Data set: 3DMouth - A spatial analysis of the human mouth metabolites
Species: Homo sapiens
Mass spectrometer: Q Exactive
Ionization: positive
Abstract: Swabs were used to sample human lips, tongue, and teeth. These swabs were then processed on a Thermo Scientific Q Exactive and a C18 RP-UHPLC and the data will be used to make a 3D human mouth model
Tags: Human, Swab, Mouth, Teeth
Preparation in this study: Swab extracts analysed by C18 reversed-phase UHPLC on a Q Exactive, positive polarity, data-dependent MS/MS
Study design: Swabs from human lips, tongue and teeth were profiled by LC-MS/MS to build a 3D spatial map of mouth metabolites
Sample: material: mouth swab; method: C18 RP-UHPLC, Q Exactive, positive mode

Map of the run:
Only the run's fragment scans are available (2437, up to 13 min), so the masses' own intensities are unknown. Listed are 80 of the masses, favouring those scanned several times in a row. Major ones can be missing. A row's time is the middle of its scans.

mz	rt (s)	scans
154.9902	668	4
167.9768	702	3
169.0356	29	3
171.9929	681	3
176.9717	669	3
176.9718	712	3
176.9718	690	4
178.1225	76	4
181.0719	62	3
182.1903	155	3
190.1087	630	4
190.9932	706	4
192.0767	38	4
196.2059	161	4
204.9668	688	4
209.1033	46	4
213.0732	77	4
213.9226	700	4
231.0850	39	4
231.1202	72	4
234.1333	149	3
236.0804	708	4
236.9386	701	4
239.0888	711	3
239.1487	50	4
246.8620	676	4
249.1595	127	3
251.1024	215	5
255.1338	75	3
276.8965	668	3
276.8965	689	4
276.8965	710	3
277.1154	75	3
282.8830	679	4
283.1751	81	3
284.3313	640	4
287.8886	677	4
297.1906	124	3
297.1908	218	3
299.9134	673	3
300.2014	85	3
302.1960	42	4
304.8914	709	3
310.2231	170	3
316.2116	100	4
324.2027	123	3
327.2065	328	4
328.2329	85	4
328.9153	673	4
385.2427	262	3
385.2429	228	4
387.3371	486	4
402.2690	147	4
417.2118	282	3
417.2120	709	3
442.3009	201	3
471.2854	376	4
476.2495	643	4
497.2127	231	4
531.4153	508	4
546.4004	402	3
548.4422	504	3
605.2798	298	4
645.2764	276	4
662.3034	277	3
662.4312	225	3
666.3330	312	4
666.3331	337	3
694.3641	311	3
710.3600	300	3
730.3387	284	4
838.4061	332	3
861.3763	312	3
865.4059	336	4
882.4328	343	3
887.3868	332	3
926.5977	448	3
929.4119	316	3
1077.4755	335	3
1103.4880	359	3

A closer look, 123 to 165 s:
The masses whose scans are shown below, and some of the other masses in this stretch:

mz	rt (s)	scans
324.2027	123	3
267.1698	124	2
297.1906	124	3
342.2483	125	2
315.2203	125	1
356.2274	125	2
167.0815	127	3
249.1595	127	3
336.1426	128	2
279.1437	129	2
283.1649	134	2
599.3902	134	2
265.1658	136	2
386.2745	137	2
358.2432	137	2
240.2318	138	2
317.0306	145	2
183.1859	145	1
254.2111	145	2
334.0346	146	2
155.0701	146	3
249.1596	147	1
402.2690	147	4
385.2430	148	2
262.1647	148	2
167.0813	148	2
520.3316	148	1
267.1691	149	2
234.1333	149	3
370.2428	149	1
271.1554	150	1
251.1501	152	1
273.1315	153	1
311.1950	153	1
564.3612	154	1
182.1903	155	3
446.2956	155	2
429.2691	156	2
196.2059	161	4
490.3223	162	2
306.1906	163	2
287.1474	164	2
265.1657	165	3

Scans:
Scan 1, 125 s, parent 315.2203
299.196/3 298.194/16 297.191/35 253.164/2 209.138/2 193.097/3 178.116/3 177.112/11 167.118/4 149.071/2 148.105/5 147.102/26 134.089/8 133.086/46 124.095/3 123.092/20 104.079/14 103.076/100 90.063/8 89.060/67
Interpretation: C13H32NO7+; most likely C13H28O7 as [M+NH4]+. No structure assigned. What was isolated is the M+1 isotope of that ion.

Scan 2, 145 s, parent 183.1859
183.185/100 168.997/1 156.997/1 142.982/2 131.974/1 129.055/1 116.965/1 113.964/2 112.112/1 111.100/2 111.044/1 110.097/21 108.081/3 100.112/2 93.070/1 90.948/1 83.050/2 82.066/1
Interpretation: C11H23N2+; most likely C11H22N2 as [M+H]+. No structure assigned.
Annotated peaks: 82.066: C5H8N+; 93.070: C7H9+; 100.112: C6H14N+ loss of C5H9N; 110.097: C7H12N+ loss of C4H11N; 112.112: C7H14N+ loss of C4H9N; 183.185: C11H23N2+ precursor

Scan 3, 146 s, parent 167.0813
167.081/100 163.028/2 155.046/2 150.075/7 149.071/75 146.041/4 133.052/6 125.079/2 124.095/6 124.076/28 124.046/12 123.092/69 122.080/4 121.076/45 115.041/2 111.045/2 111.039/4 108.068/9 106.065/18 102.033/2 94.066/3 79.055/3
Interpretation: Ion formula C8H11N2O2+; adduct and structure open.
Annotated peaks: 94.066: C6H8N+ loss of C2H3NO2; 106.065: C7H8N+ loss of CH3NO2; 121.076: C7H9N2+ loss of CH2O2; 123.092: C7H11N2+ loss of CO2; 124.076: C7H10NO+ loss of HNCO; 149.071: C8H9N2O+ loss of H2O; 167.081: C8H11N2O2+ precursor

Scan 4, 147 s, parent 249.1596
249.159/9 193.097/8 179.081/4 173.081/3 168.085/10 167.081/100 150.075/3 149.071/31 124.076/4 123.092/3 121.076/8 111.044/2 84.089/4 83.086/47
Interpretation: C14H21N2O2+; most likely C14H20N2O2 as [M+H]+. No structure assigned. Class: Benzene and substituted derivatives.
Annotated peaks: 83.086: C6H11+; 121.076: C7H9N2+; 149.071: C8H9N2O+; 167.081: C8H11N2O2+ loss of C6H10; 179.081: C9H11N2O2+ loss of C5H10; 193.097: C10H13N2O2+ loss of C4H8; 249.159: C14H21N2O2+ precursor

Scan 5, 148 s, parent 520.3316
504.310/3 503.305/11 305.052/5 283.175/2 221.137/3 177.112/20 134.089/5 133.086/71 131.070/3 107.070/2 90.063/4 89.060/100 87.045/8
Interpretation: Putatively undecaethylene glycol (C22H46O12, [M+NH4]+): OCCOCCOCCOCCOCCOCCOCCOCCOCCOCCOCCO A positional isomer or stereoisomer could give the same spectrum. Compound class: Organic oxygen compounds > Organooxygen compounds.
Annotated peaks: 87.045: C4H7O2+; 89.060: C4H9O2+; 131.070: C6H11O3+; 133.086: C6H13O3+; 177.112: C8H17O4+; 221.137: C10H21O5+; 503.305: C22H47O12+ loss of NH3

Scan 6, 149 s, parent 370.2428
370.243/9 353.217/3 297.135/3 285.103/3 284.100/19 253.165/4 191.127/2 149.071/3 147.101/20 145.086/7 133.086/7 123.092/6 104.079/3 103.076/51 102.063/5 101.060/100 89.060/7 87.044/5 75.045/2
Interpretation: C16H36NO8+; most likely C16H32O8 as [M+NH4]+. No structure assigned.
Annotated peaks: 87.044: C4H7O2+; 89.060: C4H9O2+; 101.060: C5H9O2+; 103.076: C5H11O2+; 133.086: C6H13O3+; 145.086: C7H13O3+; 147.101: C7H15O3+; 253.165: C11H25O6+; 370.243: C16H36NO8+ precursor
Candidates for C16H32O8 [M+NH4]+, with the chance of each: CCC(=O)OCCOCCOCCOCCOCCOCCOC 0.19; COCCOCCOCCOCCOCCOCCOCC1CO1 0.13; COCCOCCOCCOCCOCCOCCOCCC=O 0.09; COCCOCCOCCOCCOCCOCCOCC(C)=O (in silico) 0.04; none of these 0.55

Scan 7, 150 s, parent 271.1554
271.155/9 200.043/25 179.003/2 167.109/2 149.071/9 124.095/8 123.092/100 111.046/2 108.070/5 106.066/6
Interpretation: C15H19N4O+; most likely C15H18N4O as [M+H]+. No structure assigned. Class: Benzene and substituted derivatives.
Annotated peaks: 106.066: C7H8N+; 123.092: C7H11N2+; 149.071: C8H9N2O+; 271.155: C15H19N4O+ precursor
Candidates for C15H18N4O [M+H]+, with the chance of each: 1,3-bis(5-amino-2-methylphenyl)urea, Cc1ccc(N)cc1NC(=O)Nc1cc(N)ccc1C 0.18; 1,3-bis(3-amino-4-methylphenyl)urea, Cc1ccc(NC(=O)Nc2ccc(C)c(N)c2)cc1N 0.18; 1,3-bis(3-amino-2-methylphenyl)urea, Cc1c(N)cccc1NC(=O)Nc1cccc(N)c1C 0.06; 1-(3-amino-4-methylphenyl)-3-(5-amino-2-methylphenyl)urea, Cc1ccc(NC(=O)Nc2cc(N)ccc2C)cc1N 0.04; none of these 0.54

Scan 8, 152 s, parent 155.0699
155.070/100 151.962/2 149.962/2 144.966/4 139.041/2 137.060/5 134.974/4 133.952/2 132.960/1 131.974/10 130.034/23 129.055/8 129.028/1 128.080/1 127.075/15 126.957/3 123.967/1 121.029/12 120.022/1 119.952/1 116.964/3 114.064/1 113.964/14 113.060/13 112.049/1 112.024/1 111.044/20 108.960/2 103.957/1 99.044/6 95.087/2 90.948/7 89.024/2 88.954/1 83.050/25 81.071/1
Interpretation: Ion formula C8H11O3+; adduct and structure open. May be an in-source fragment.
Annotated peaks: 81.071: C6H9+ loss of C2H2O3; 83.050: C5H7O+ loss of C3H4O2; 89.024: C3H5O3+ loss of C5H6; 99.044: C5H7O2+ loss of C3H4O; 111.044: C6H7O2+ loss of C2H4O; 113.060: C6H9O2+ loss of C2H2O; 121.029: C7H5O2+; 127.075: C7H11O2+ loss of CO; 129.055: C6H9O3+ loss of C2H2; 137.060: C8H9O2+ loss of H2O; 139.041: C7H7O3+ loss of CH4

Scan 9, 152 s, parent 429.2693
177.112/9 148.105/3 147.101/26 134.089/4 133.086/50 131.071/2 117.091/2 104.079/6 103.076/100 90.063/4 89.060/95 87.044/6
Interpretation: Likely nonaethylene glycol monomethyl ether, COCCOCCOCCOCCOCCOCCOCCOCCOCCO (C19H40O10, [M+H]+). Class: Organooxygen compounds.
Annotated peaks: 87.044: C4H7O2+; 89.060: C4H9O2+; 103.076: C5H11O2+; 133.086: C6H13O3+; 147.101: C7H15O3+; 177.112: C8H17O4+
Candidates for C19H40O10 [M+H]+, with the chance of each: nonaethylene glycol monomethyl ether, COCCOCCOCCOCCOCCOCCOCCOCCOCCO 0.76; none of these 0.24

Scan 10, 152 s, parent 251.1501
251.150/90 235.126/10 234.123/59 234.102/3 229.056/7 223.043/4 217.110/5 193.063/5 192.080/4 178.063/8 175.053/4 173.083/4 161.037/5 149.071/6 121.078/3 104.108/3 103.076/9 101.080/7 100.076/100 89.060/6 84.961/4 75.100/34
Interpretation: C12H19N4O2+; most likely C12H18N4O2 as [M+H]+. No structure assigned. Class: Benzene and substituted derivatives.
Annotated peaks: 100.076: C5H10NO+; 103.076: C5H11O2+; 149.071: C8H9N2O+; 178.063: C8H8N3O2+ loss of C4H11N; 192.080: C9H10N3O2+ loss of C3H9N; 234.123: C12H16N3O2+ loss of NH3; 251.150: C12H19N4O2+ precursor

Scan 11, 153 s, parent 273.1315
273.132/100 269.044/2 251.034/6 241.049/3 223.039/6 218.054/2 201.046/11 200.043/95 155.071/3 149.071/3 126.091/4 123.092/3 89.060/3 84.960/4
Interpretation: Appears at about the same time as scan 10, and together they fit one molecule, C12H18N4O2, as [M+H]+ there and [M+Na]+ here. So this ion is probably C12H18N4NaO2+.
Annotated peaks: 126.091: C7H12NO+; 200.043: C8H7N3NaO2+ loss of C4H11N; 273.132: C12H18N4NaO2+ precursor

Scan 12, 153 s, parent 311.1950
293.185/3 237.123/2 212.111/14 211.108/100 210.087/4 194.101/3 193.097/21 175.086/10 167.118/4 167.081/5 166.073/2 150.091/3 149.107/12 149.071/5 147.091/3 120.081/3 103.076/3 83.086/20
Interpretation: C16H27N2O4+; most likely C16H26N2O4 as [M+H]+. No structure assigned. Class: Benzene and substituted derivatives.
Annotated peaks: 83.086: C6H11+; 149.071: C8H9N2O+; 149.107: C9H13N2+; 167.081: C8H11N2O2+; 193.097: C10H13N2O2+; 211.108: C10H15N2O3+

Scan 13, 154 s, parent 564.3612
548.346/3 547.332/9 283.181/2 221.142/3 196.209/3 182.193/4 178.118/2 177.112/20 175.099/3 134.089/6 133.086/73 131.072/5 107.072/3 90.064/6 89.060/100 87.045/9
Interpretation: Level 2: dodecaethylene glycol | C24H50O13 | [M+NH4]+ | OCCOCCOCCOCCOCCOCCOCCOCCOCCOCCOCCOCCO. (Organic oxygen compounds / Organooxygen compounds).
Annotated peaks: 87.045: C4H7O2+; 89.060: C4H9O2+; 131.072: C6H11O3+; 133.086: C6H13O3+; 177.112: C8H17O4+; 547.332: C24H51O13+ loss of NH3

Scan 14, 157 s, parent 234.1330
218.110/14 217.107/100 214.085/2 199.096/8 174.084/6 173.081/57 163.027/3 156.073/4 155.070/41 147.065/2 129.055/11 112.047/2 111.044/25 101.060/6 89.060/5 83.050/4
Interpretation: Ion formula C10H20NO5+; adduct and structure open.
Annotated peaks: 83.050: C5H7O+; 89.060: C4H9O2+; 101.060: C5H9O2+; 111.044: C6H7O2+; 129.055: C6H9O3+; 199.096: C10H15O4+ loss of H2O + NH3

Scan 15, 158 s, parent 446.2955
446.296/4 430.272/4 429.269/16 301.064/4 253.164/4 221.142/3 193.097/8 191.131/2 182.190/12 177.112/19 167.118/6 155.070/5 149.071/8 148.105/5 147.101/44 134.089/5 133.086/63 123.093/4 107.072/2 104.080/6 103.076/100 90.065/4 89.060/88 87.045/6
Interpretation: Elutes with scan 9, and together they fit one molecule, C19H40O10, as [M+H]+ there and [M+NH4]+ here. That would make the ion C19H44NO10+.
Annotated peaks: 87.045: C4H7O2+; 89.060: C4H9O2+; 103.076: C5H11O2+; 133.086: C6H13O3+; 147.101: C7H15O3+; 177.112: C8H17O4+; 182.190: C12H24N+; 429.269: C19H41O10+ loss of NH3; 446.296: C19H44NO10+ precursor
Candidates for C19H40O10 [M+NH4]+, with the chance of each: nonaethylene glycol monomethyl ether, COCCOCCOCCOCCOCCOCCOCCOCCOCCO 0.50; none of these 0.50

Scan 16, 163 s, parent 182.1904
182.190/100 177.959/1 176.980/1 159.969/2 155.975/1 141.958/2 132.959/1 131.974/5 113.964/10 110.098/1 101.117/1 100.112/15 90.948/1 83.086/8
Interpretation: Ion formula C12H24N+; adduct and structure open. Class: Organonitrogen compounds.
Annotated peaks: 83.086: C6H11+ loss of C6H13N; 100.112: C6H14N+ loss of C6H10; 182.190: C12H24N+ precursor

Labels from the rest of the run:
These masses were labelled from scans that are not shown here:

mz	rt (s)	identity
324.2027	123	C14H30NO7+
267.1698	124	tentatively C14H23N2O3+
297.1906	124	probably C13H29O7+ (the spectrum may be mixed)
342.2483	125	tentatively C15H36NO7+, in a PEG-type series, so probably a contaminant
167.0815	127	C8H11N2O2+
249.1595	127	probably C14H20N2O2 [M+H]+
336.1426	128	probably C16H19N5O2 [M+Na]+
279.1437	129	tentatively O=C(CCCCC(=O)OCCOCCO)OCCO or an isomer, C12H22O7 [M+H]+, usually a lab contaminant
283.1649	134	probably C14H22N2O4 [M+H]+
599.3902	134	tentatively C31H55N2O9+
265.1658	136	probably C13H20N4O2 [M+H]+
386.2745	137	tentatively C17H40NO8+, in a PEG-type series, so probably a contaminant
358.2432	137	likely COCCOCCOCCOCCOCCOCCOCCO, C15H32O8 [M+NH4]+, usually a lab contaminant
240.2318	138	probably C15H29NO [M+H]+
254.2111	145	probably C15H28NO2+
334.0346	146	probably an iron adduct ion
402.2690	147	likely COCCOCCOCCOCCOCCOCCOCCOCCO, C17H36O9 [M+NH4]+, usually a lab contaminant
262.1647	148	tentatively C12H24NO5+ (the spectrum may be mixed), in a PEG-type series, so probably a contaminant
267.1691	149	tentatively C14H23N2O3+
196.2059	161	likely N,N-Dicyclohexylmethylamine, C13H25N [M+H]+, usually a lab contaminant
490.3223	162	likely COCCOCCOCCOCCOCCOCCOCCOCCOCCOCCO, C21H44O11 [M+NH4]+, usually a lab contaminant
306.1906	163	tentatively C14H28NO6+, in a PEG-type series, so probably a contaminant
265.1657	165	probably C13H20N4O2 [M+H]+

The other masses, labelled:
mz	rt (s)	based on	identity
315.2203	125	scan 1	perhaps an isotope peak of C13H32NO7+
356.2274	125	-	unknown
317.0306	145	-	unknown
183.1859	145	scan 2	probably C11H22N2 [M+H]+
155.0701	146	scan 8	C8H11O3+
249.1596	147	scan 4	probably C14H20N2O2 [M+H]+
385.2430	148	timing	probably [M+H]+ of the molecule that gives 402.2690 (likely COCCOCCOCCOCCOCCOCCOCCOCCO), usually a lab contaminant
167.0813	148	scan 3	C8H11N2O2+
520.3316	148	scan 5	putatively undecaethylene glycol, C22H46O12 [M+NH4]+, usually a lab contaminant
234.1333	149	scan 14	C10H20NO5+, in a PEG-type series, so probably a contaminant
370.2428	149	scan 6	probably C16H32O8 [M+NH4]+
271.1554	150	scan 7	probably C15H18N4O [M+H]+
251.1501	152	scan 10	probably C12H18N4O2 [M+H]+
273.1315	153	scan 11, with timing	probably [M+Na]+ of the molecule that gives 251.1501 (C12H18N4O2)
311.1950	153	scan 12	probably C16H26N2O4 [M+H]+
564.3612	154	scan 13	putatively dodecaethylene glycol, C24H50O13 [M+NH4]+, usually a lab contaminant
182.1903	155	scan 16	C12H24N+
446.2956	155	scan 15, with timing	probably [M+NH4]+ of the molecule that gives 429.2691 (likely nonaethylene glycol monomethyl ether), usually a lab contaminant
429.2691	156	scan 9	likely nonaethylene glycol monomethyl ether, C19H40O10 [M+H]+, usually a lab contaminant
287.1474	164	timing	probably [M+Na]+ of the molecule that gives 265.1657 (C13H20N4O2)

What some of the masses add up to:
- At 147 s, 2 masses probably come from one molecule, likely COCCOCCOCCOCCOCCOCCOCCOCCO (C17H36O9), usually a lab contaminant: 402.2690 [M+NH4]+ and 385.2430 [M+H]+.
- At 152 s, 2 masses probably come from one molecule, C12H18N4O2: 251.1501 [M+H]+ and 273.1315 [M+Na]+.
- At 156 s, 2 masses probably come from one molecule, likely nonaethylene glycol monomethyl ether (C19H40O10), usually a lab contaminant: 429.2691 [M+H]+ and 446.2956 [M+NH4]+.
- At 165 s, 2 masses probably come from one molecule, C13H20N4O2: 265.1657 [M+H]+ and 287.1474 [M+Na]+.